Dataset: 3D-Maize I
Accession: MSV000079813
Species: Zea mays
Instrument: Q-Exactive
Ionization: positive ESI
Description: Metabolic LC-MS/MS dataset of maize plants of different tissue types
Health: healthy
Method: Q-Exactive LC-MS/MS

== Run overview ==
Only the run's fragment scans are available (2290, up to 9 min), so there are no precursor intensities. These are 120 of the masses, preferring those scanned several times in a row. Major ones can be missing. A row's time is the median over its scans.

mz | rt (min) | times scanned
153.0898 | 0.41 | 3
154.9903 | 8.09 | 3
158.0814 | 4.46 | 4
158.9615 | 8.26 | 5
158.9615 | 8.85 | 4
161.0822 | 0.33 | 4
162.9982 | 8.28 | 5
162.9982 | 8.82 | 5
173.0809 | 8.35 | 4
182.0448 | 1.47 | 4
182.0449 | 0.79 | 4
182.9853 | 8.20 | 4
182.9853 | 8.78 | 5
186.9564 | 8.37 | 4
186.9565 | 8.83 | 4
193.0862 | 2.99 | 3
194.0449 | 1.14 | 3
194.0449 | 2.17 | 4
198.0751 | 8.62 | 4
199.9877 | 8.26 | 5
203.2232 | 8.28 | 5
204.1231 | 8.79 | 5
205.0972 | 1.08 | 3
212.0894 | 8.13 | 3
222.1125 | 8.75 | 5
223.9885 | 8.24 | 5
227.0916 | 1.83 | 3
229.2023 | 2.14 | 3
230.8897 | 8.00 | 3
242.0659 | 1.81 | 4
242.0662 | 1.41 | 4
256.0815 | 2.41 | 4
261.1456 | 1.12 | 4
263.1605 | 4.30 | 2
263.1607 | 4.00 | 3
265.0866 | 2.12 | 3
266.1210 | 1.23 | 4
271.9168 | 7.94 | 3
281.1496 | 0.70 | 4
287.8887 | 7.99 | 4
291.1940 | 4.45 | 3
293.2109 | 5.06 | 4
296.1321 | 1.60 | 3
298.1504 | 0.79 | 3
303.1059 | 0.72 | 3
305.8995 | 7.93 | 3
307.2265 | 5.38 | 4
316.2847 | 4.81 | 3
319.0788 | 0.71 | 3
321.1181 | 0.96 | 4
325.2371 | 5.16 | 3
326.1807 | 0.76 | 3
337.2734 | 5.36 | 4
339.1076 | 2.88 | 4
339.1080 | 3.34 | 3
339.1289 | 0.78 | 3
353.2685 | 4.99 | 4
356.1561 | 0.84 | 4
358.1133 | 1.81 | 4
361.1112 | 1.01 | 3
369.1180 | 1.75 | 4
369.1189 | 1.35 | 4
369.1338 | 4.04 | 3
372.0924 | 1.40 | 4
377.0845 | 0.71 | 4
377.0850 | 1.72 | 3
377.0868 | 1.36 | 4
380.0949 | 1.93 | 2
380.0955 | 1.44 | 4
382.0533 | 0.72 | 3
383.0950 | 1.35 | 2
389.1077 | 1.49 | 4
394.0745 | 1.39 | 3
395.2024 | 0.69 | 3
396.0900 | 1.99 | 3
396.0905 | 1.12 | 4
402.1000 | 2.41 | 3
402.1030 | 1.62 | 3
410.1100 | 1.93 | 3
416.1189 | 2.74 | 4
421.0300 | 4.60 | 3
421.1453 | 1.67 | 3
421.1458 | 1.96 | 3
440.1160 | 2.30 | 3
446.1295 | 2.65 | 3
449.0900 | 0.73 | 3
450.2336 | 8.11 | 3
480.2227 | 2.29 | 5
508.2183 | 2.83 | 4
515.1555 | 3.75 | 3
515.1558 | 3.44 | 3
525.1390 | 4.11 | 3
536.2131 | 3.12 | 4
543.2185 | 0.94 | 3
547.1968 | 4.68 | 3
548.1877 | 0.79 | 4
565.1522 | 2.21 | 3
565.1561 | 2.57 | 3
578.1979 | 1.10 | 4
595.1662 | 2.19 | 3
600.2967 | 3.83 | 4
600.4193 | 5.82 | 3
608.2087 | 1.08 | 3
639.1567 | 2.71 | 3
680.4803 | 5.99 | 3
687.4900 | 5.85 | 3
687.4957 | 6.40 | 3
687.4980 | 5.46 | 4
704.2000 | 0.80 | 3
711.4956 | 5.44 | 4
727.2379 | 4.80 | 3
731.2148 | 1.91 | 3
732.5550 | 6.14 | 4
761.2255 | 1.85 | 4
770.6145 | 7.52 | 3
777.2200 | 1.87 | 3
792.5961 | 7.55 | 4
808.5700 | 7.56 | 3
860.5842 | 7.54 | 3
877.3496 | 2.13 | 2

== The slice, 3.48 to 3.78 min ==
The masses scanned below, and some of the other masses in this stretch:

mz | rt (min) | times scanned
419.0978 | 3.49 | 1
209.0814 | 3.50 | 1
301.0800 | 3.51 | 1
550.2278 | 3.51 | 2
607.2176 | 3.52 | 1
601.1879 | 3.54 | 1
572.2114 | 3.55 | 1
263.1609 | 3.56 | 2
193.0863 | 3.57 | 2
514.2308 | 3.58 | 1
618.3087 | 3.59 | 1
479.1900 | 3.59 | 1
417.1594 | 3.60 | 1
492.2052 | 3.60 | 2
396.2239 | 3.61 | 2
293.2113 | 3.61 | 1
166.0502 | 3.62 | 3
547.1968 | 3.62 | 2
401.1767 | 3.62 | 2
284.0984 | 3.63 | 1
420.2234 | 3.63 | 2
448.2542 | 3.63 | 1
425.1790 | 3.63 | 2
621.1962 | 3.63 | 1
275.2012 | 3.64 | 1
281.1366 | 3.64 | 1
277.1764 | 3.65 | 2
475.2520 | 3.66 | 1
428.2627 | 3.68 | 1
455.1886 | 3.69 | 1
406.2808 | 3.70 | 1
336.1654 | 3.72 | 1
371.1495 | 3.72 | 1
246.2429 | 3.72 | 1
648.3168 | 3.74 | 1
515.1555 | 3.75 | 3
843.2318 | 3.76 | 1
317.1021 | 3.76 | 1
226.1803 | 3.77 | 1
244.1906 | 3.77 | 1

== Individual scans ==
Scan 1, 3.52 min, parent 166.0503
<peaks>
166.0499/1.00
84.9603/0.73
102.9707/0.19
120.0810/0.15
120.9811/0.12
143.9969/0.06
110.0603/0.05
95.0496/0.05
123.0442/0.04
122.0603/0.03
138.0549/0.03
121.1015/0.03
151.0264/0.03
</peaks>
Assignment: Reads as calcium adduct ion (CaC2H12N3O3+).

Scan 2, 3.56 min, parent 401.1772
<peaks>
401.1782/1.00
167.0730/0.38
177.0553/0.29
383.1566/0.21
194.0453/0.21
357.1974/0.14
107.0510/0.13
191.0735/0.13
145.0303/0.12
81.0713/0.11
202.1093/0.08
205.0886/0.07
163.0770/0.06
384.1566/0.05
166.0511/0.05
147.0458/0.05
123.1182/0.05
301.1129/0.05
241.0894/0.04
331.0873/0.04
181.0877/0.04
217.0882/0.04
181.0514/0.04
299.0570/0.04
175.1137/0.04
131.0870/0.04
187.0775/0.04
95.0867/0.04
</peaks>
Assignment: Ion formula probably C17H30NaO9+. A better scan would help confirm this.

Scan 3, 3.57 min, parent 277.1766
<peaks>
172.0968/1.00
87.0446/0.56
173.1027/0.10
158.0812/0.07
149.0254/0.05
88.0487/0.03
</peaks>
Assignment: Ion formula probably C12H25N2O5+.
Peak formulas, by exact mass:
  87.0446 C4H7O2+
  158.0812 C7H12NO3+
  172.0968 C8H14NO3+

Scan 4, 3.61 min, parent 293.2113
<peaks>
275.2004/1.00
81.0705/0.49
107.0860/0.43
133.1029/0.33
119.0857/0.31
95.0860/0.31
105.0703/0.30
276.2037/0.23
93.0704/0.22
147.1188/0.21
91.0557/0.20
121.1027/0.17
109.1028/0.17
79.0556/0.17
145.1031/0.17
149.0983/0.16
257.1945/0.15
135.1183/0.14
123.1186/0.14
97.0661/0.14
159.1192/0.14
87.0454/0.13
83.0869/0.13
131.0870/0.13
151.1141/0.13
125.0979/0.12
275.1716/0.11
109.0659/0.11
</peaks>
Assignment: The ion is C18H29O3+. A better scan would help confirm this.

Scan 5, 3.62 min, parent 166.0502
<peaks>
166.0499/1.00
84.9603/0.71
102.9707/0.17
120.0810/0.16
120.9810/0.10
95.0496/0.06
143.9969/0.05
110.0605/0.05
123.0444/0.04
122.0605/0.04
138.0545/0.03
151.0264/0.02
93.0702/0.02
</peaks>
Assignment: Reads as calcium adduct ion (CaC2H12N3O3+).

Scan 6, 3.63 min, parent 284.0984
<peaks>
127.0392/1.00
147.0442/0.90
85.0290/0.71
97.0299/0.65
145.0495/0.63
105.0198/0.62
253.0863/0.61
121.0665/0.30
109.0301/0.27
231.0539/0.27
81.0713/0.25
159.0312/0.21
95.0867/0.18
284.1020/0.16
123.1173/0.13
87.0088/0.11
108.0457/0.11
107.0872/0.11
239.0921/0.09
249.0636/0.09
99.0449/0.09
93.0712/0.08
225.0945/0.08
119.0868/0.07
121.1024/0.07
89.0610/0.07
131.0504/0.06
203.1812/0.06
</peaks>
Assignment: Low-mass fragments fit 85.0290 C4H5O2+.

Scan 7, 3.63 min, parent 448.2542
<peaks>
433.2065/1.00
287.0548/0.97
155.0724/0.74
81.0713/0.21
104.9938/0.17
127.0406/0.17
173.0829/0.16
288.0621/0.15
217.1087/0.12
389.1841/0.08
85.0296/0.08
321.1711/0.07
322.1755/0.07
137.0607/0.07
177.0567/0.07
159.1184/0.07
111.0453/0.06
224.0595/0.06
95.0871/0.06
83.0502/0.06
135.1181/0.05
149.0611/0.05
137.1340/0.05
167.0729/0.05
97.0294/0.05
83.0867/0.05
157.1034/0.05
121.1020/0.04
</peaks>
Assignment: Ion formula probably C21H38NO9+. The call may need more than this one scan.

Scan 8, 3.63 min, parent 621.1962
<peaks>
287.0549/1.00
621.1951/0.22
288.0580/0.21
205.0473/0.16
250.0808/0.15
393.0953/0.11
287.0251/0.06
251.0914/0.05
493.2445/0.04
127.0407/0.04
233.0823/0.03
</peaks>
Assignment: C31H34NaO12+; most likely C31H34O12 as [M+Na]+. No structure assigned. A better scan would help confirm this.
Ranked candidates for C31H34O12 [M+Na]+:
  COc1cc(C(O)C(CO)Oc2c(OC)cc(C3Oc4c(O)cc(C=CC=O)cc4C3CO)cc2OC)cc(OC)c1O (in silico) (0.10)
  other (0.90)
Peak formulas, by exact mass:
  205.0473 C9H10NaO4+
  251.0914 C13H15O5+
  287.0251 C7H11O12+
  287.0549 C15H11O6+
  393.0953 C20H18NaO7+
  621.1951 precursor

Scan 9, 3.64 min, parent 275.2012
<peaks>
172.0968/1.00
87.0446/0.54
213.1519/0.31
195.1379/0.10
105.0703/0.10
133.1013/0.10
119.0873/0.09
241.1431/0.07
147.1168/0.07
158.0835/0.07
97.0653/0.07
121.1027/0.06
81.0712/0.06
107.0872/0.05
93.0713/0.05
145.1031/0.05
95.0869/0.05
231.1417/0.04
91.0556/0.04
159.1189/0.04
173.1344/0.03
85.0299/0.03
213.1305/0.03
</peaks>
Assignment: Ion formula probably C18H27O2+. Another ion of the same compound would help confirm this. Much of the strong signal is not assigned to this ion.

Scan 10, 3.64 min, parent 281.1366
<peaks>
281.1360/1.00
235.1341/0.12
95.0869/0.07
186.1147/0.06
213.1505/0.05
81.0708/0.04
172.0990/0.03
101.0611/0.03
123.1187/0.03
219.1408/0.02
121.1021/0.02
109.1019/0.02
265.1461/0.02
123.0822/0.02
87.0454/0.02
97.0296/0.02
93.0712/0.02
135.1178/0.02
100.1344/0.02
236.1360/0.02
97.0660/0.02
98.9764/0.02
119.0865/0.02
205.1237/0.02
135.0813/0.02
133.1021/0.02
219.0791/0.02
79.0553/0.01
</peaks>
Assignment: Ion formula probably C13H22NaO5+. Another ion of the same compound would help confirm this.

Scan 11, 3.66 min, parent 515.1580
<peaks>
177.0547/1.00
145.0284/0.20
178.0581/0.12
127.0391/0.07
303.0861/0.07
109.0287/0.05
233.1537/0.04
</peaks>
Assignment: Low-mass fragments fit 127.0391 C6H7O3+, 109.0287 C6H5O2+.

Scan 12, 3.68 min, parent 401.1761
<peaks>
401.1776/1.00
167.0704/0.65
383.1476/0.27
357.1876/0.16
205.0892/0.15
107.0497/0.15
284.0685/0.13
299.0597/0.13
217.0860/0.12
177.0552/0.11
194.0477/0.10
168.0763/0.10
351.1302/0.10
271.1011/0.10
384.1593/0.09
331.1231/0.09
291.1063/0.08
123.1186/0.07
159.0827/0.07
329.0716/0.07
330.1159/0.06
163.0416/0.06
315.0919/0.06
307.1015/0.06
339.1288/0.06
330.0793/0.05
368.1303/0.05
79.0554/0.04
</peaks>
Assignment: Losses from the precursor: CO2 to 357.1876. Low-mass fragments fit 107.0497 C7H7O+.

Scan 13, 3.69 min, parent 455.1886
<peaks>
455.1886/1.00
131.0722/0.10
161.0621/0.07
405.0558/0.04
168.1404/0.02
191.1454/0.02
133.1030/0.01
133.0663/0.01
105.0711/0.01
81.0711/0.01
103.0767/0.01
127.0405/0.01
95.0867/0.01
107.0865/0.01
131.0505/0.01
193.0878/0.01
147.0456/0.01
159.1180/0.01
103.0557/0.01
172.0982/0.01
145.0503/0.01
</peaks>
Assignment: The ion is C20H32NaO10+. Another ion of the same compound would help confirm this.

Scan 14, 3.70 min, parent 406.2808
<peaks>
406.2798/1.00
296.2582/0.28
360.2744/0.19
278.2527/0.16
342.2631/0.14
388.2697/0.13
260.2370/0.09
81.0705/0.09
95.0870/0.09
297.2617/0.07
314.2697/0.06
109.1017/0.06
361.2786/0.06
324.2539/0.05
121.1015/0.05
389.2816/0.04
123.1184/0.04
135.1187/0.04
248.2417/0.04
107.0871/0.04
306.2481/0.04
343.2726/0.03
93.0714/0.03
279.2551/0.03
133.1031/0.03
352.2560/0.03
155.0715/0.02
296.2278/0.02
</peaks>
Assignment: Low-mass fragments fit 121.1015 C9H13+, 109.1017 C8H13+, 81.0705 C6H9+.

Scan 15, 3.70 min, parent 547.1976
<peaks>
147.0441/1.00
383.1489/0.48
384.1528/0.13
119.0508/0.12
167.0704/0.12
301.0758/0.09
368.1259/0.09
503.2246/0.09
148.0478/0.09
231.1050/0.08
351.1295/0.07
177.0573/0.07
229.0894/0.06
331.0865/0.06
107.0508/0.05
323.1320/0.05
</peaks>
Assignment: C31H31O9+; most likely C31H30O9 as [M+H]+. No structure assigned.
Peak formulas, by exact mass:
  147.0441 C9H7O2+
  167.0704 C9H11O3+
  383.1489 C22H23O6+

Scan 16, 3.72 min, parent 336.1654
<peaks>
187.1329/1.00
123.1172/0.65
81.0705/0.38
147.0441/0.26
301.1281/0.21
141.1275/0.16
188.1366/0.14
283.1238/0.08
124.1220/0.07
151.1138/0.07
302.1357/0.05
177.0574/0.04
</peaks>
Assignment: Ion formula probably C14H26NO8+. The call may need more than this one scan.
Peak formulas, by exact mass:
  81.0705 C6H9+
  123.1172 C9H15+
  141.1275 C9H17O+
  147.0441 C9H7O2+
  187.1329 C10H19O3+
  301.1281 C14H21O7+ (loss of H2O + NH3)

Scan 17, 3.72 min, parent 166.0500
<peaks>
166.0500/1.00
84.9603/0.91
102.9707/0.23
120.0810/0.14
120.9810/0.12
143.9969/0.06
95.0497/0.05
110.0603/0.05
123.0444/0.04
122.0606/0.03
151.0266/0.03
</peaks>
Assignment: Reads as calcium adduct ion (CaC2H12N3O3+).

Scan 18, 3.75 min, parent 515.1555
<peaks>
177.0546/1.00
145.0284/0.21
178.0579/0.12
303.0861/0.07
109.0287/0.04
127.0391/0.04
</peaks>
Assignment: C26H27O11+; most likely C26H26O11 as [M+H]+. No structure assigned.
Ranked candidates for C26H28O12 [M+H-H2O]+:
  COc1cc(C=CC(=O)OC2C(O)C(O)C(O)C(OC(=O)C=Cc3ccc(O)c(OC)c3)C2O)ccc1O (0.09)
  COc1cc(C=CC(=O)OC2C(O)C(O)C(OC(=O)C=Cc3ccc(O)c(OC)c3)C(O)C2O)ccc1O (0.06)
  other (0.85)
Peak formulas, by exact mass:
  145.0284 C9H5O2+
  177.0546 C10H9O3+
  303.0861 C16H15O6+

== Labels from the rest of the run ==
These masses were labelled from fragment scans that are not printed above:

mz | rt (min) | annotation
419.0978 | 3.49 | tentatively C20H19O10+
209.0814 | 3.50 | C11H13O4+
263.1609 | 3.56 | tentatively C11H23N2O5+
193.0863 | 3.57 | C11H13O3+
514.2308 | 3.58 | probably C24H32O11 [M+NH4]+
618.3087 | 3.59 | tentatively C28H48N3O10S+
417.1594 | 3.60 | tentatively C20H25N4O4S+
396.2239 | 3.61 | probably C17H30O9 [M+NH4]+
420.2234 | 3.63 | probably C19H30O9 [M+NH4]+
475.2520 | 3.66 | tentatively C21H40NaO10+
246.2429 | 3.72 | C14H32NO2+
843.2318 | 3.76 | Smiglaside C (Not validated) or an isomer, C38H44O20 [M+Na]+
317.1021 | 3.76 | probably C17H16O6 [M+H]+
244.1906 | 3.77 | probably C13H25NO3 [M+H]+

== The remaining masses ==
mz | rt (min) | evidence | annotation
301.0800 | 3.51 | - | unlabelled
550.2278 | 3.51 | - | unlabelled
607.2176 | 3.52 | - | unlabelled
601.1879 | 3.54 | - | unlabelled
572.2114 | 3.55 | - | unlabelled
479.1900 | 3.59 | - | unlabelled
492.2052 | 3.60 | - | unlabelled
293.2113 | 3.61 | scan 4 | probably C18H29O3+
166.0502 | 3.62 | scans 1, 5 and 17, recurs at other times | probably a calcium adduct ion (perhaps background, or a peak's tail)
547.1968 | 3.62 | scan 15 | probably C31H30O9 [M+H]+
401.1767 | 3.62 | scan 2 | tentatively C17H30NaO9+
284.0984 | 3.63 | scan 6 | unlabelled
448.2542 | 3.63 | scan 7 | tentatively C21H38NO9+
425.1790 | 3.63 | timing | probably [M+Na]+ of the molecule that gives 420.2234 (C19H30O9)
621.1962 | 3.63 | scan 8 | probably C31H34O12 [M+Na]+
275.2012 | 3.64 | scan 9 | tentatively C18H27O2+ (the spectrum may be mixed)
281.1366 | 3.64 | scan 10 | tentatively C13H22NaO5+
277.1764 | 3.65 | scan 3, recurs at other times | tentatively C12H25N2O5+ (perhaps background, or a peak's tail)
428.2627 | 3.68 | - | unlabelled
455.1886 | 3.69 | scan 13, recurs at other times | probably C20H32NaO10+ (perhaps background, or a peak's tail)
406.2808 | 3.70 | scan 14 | unlabelled
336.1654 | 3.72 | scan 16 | tentatively C14H26NO8+
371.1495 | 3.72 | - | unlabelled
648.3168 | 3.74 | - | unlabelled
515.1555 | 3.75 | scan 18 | probably C26H26O11 [M+H]+
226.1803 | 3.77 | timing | probably [M+H-H2O]+ of the molecule that gives 244.1906 (C13H25NO3)

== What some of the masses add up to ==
- At 3.63 min, 2 masses probably come from one molecule, C19H30O9: 420.2234 [M+NH4]+ and 425.1790 [M+Na]+.
- At 3.77 min, 2 masses probably come from one molecule, C13H25NO3: 244.1906 [M+H]+ and 226.1803 [M+H-H2O]+.